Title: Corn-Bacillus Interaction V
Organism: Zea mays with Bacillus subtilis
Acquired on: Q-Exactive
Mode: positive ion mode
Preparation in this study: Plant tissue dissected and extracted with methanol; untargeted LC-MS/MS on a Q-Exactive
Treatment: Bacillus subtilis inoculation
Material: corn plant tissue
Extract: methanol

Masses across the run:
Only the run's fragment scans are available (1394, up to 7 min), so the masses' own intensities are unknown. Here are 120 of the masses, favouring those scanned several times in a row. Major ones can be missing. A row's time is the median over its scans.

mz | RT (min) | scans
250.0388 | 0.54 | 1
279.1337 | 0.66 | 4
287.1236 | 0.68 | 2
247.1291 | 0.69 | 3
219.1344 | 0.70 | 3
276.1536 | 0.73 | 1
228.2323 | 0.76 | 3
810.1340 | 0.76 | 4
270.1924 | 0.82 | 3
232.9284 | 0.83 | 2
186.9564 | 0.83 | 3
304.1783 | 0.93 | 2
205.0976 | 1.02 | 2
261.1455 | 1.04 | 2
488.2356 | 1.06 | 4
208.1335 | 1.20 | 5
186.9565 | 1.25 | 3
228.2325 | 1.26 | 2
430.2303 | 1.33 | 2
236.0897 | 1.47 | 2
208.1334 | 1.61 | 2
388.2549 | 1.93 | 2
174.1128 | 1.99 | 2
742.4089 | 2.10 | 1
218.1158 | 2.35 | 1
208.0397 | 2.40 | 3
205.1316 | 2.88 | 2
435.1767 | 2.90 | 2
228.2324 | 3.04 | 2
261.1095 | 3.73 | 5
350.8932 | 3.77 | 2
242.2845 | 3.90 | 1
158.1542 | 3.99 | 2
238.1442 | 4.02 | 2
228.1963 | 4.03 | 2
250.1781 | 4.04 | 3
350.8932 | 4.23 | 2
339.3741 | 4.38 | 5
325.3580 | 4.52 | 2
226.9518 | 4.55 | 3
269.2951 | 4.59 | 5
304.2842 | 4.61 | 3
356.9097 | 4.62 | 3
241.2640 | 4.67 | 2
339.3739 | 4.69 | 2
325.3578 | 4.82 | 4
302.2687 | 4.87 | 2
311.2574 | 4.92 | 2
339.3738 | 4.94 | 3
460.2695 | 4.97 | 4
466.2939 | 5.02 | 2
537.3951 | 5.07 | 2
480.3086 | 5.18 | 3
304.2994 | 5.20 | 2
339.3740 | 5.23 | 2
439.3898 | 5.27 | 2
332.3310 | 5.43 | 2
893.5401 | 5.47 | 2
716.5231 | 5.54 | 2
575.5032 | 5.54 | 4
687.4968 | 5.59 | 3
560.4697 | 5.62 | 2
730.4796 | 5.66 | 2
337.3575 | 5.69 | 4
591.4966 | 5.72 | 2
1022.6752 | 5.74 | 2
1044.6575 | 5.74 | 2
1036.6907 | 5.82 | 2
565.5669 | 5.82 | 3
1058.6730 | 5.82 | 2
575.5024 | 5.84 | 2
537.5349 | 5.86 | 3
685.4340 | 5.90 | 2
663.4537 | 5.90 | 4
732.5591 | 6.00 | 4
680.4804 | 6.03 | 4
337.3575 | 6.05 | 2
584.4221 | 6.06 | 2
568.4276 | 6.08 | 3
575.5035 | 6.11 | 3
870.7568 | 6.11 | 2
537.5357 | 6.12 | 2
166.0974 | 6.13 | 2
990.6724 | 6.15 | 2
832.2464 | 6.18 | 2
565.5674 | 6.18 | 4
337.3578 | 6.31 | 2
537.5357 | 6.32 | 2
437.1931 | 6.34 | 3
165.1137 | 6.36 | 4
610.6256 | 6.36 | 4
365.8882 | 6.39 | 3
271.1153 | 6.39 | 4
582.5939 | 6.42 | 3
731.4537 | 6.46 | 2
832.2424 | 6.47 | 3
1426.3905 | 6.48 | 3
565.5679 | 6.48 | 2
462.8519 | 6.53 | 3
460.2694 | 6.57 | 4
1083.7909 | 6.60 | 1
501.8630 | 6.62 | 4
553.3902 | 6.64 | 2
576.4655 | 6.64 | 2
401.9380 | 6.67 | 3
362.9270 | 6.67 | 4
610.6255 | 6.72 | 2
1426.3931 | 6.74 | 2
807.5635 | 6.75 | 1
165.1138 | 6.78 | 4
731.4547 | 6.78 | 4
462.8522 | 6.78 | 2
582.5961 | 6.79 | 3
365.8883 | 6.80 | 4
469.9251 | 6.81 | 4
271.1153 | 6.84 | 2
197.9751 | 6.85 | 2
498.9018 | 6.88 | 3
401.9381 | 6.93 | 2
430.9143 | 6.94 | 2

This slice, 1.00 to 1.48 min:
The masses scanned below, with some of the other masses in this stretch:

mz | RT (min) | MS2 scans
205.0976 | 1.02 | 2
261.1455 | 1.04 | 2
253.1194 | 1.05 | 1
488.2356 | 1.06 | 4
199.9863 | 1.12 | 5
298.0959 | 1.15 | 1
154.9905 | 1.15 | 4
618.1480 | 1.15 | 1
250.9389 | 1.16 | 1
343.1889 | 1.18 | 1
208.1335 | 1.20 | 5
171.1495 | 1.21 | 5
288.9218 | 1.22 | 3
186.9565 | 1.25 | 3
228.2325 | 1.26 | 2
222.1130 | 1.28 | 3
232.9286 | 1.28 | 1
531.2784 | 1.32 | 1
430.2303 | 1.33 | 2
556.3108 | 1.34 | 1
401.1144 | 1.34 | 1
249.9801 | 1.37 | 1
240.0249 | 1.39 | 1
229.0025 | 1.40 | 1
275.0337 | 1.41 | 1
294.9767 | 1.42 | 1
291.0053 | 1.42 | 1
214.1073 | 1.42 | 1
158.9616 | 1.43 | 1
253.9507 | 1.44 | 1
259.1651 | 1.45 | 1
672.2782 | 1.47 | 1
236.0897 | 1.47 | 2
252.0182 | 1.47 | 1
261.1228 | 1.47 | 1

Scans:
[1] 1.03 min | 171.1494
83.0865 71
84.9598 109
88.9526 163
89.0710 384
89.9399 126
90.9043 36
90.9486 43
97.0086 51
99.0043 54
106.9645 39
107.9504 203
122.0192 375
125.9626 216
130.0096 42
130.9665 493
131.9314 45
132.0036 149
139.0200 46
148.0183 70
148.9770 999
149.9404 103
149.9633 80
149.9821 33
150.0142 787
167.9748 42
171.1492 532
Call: Best ion formula, uncertain: C9H19N2O+. A better scan would help confirm this. Much of the strong signal is not assigned to this ion.

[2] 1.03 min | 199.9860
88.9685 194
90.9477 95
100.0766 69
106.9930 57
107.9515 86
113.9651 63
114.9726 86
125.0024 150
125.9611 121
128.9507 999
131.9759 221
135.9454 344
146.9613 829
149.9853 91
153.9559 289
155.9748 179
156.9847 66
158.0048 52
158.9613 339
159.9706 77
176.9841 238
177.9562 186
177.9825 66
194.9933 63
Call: Likely inorganic or metal-containing ion. Confidence 0.80.

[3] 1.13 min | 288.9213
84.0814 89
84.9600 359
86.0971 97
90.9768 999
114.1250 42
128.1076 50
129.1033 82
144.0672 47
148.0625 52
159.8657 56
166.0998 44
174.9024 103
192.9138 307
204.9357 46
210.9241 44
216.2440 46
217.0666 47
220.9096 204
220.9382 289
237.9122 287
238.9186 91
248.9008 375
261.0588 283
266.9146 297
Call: Likely inorganic or metal-containing ion. Confidence 0.80.

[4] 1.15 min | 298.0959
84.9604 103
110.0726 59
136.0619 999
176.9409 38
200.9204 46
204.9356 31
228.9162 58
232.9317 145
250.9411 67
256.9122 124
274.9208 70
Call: C11H16N5O3S+; most likely C11H15N5O3S as [M+H]+. No structure assigned. A better scan would help confirm this. Confidence 0.84.
Peak assignments: 136.0619 = C5H6N5+
Chance of each structure for C11H15N5O3S [M+H]+: 5'-methylthioadenosine, CSCC1OC(n2cnc3c(N)ncnc32)C(O)C1O: 0.21; CSC1C(O)C(CO)OC1n1cnc2c(N)ncnc21: 0.04; none of these: 0.75

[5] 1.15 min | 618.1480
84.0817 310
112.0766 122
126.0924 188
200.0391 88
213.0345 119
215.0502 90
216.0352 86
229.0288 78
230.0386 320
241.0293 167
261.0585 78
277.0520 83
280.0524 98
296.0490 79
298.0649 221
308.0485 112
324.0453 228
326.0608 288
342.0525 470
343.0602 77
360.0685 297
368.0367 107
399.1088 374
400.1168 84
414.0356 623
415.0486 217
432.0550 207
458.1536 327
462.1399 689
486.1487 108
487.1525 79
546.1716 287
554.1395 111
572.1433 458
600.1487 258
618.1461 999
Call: Neutral losses: CH2O2 to 572.1433. Tentative formulas, best first: C20H34N3O15P2+, score 0.11. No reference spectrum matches.

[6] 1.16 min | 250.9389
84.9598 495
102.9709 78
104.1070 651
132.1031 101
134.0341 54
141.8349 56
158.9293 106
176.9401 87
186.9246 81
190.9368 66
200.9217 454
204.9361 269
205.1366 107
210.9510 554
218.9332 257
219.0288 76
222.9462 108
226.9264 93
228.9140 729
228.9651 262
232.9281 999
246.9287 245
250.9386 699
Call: Likely inorganic or metal-containing ion. Confidence 0.80.

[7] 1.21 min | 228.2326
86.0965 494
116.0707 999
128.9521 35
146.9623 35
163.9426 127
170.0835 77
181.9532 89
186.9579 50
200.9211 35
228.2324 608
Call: Best ion formula, uncertain: C14H30NO+. A better scan would help confirm this. Much of the strong signal is not assigned to this ion.

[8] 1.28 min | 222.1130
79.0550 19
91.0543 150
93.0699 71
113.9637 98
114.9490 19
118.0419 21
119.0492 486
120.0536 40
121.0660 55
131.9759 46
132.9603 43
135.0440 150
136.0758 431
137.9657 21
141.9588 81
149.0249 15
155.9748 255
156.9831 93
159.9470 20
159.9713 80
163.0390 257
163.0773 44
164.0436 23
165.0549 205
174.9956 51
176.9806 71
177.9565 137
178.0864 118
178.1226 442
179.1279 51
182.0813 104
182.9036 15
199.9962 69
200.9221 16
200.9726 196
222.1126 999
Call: C12H16NO3+; most likely C12H15NO3 as [M+H]+. No structure assigned. Confidence 0.77.
Peak assignments: 91.0543 = C7H7+; 93.0699 = C7H9+; 119.0492 = C8H7O+; 135.0440 = C8H7O2+; 136.0758 = C8H10NO+; 163.0390 = C9H7O3+; 165.0549 = C9H9O3+; 178.0864 = C10H12NO2+; 178.1226 = C11H16NO+; 182.0813 = C9H12NO3+; 222.1126 = C12H16NO3+ precursor

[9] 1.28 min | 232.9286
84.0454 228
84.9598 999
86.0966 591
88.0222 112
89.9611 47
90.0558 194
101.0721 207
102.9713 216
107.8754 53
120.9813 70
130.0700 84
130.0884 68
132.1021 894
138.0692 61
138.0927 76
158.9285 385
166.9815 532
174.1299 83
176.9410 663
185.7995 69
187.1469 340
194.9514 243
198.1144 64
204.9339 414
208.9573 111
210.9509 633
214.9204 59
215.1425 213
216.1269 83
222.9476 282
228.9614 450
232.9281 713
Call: Likely inorganic or metal-containing ion. A better scan would help confirm this. Confidence 0.78.

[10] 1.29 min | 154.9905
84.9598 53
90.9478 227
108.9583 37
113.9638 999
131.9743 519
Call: Likely inorganic or metal-containing ion. Confidence 0.80.

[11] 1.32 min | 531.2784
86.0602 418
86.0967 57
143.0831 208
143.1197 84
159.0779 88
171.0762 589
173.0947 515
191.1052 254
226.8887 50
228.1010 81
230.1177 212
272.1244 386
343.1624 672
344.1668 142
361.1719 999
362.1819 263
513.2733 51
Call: C22H39N6O9+; most likely C22H38N6O9 as [M+H]+. No structure assigned. Confidence 0.89.
Peak assignments: 86.0602 = C4H8NO+; 86.0967 = C5H12N+; 171.0762 = C7H11N2O3+; 173.0947 = C10H11N3+•; 191.1052 = C10H13N3O+•; 230.1177 = C14H16NO2+; 272.1244 = C11H18N3O5+; 343.1624 = C14H23N4O6+; 361.1719 = C14H25N4O7+; 362.1819 = C16H28NO8+

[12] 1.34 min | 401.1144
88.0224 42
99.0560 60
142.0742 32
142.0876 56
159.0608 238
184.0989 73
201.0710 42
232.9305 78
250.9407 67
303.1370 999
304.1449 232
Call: [M+H]+ of C13H25N2O8PS; best candidate, uncertain: S-acetylphosphopantotheine, CC(=O)SCCNC(=O)CCNC(=O)C(O)C(C)(C)COP(=O)(O)O. Confidence 0.66. Class: Carboxylic acids and derivatives.
Peak assignments: 88.0224 = C3H6NS+; 99.0560 = C4H7N2O+; 303.1370 = C13H23N2O4S+
Chance of each structure for C13H25N2O8PS [M+H]+: S-acetylphosphopantotheine, CC(=O)SCCNC(=O)CCNC(=O)C(O)C(C)(C)COP(=O)(O)O: 0.66; none of these: 0.34

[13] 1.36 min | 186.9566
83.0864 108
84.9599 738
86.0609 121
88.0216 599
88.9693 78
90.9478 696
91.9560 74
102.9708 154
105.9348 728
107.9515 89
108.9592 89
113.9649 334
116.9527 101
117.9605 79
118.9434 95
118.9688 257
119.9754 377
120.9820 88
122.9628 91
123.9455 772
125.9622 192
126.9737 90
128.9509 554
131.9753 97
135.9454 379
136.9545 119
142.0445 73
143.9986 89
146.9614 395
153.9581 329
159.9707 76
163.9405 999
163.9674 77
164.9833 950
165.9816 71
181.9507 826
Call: Likely inorganic or metal-containing ion. Confidence 0.80.

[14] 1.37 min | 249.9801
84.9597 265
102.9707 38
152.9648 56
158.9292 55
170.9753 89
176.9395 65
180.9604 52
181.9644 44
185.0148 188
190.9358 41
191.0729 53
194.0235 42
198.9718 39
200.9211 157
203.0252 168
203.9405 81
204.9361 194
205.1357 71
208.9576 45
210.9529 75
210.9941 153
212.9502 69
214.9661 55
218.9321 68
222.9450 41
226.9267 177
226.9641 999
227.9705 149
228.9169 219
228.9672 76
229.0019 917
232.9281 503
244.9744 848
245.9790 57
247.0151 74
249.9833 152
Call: Likely inorganic or metal-containing ion. Confidence 0.80.

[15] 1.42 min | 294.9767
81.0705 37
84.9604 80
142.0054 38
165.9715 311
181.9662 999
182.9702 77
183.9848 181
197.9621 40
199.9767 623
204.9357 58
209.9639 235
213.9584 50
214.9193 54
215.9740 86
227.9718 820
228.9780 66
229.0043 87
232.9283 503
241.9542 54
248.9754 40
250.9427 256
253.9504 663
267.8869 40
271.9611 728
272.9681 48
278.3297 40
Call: Likely inorganic or metal-containing ion. Confidence 0.80.

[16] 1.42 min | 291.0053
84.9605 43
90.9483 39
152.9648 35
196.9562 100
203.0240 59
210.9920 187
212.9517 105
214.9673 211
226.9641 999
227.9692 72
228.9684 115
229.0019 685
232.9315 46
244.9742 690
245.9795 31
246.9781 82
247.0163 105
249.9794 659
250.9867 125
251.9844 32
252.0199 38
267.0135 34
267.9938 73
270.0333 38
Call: Likely inorganic or metal-containing ion. Confidence 0.80.

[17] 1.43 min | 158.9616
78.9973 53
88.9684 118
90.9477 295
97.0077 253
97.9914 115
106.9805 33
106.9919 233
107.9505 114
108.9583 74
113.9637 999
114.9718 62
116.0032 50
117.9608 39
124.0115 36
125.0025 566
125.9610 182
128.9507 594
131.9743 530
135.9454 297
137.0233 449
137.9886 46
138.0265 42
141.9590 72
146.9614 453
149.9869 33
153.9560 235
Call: Likely salt cluster ion. Confidence 0.80.

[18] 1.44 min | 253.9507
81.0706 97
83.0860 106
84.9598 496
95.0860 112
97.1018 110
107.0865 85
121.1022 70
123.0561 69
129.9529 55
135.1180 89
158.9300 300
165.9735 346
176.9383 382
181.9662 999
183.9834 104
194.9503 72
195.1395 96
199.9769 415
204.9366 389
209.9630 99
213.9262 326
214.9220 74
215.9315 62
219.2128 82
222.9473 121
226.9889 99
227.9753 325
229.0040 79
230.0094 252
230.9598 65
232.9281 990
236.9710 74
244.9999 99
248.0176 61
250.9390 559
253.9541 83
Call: Likely inorganic or metal-containing ion. Confidence 0.65.

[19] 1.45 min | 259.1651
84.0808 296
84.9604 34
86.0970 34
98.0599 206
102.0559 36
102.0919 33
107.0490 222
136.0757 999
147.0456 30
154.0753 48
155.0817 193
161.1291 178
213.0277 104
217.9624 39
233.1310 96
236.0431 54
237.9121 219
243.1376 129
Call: Best ion formula, uncertain: C12H23N2O4+. Confidence 0.60.
Peak assignments: 84.0808 = C5H10N+; 98.0599 = C5H8NO+; 107.0490 = C7H7O+; 136.0757 = C8H10NO+; 155.0817 = C7H11N2O2+; 161.1291 = C7H17N2O2+

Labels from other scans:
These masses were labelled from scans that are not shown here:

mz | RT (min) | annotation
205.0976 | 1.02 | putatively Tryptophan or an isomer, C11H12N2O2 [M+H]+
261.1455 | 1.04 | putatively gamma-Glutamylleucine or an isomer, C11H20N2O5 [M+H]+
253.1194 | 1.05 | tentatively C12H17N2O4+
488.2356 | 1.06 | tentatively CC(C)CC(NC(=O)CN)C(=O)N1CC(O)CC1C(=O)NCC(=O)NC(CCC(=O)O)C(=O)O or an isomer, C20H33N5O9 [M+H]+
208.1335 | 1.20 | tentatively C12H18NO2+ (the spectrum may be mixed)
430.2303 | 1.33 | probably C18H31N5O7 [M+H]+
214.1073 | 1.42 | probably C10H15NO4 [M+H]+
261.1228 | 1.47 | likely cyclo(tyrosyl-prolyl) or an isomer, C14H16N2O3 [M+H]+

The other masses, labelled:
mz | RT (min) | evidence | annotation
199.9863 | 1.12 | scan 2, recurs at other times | probably an inorganic or metal-containing ion (perhaps background, or a peak's tail)
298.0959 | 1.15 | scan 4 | probably C11H15N5O3S [M+H]+
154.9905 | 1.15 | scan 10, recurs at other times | probably an inorganic or metal-containing ion (perhaps background, or a peak's tail)
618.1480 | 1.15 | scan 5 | unknown
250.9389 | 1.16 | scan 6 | probably an inorganic or metal-containing ion
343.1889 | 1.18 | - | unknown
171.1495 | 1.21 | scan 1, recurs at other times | tentatively C9H19N2O+ (the spectrum may be mixed) (perhaps background, or a peak's tail)
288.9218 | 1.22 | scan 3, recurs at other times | probably an inorganic or metal-containing ion (perhaps background, or a peak's tail)
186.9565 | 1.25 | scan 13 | probably an inorganic or metal-containing ion
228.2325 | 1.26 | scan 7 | tentatively C14H30NO+ (the spectrum may be mixed)
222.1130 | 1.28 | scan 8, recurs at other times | probably C12H15NO3 [M+H]+ (perhaps background, or a peak's tail)
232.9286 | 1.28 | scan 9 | probably an inorganic or metal-containing ion
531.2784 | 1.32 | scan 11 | probably C22H38N6O9 [M+H]+
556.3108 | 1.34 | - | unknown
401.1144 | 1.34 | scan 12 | tentatively S-acetylphosphopantotheine, C13H25N2O8PS [M+H]+
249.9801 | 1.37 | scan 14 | probably an inorganic or metal-containing ion
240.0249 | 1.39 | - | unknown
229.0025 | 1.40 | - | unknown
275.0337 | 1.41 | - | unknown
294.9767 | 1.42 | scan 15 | probably an inorganic or metal-containing ion
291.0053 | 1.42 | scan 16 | probably an inorganic or metal-containing ion
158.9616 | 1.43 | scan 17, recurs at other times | probably a salt cluster ion (perhaps background, or a peak's tail)
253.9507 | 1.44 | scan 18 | probably an inorganic or metal-containing ion
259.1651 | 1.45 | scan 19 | tentatively C12H23N2O4+
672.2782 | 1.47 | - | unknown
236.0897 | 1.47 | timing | probably [M+Na]+ of the molecule that gives 214.1073 (C10H15NO4)
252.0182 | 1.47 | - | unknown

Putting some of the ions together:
- At 1.42 min, 2 masses probably come from one molecule, C10H15NO4: 214.1073 [M+H]+ and 236.0897 [M+Na]+.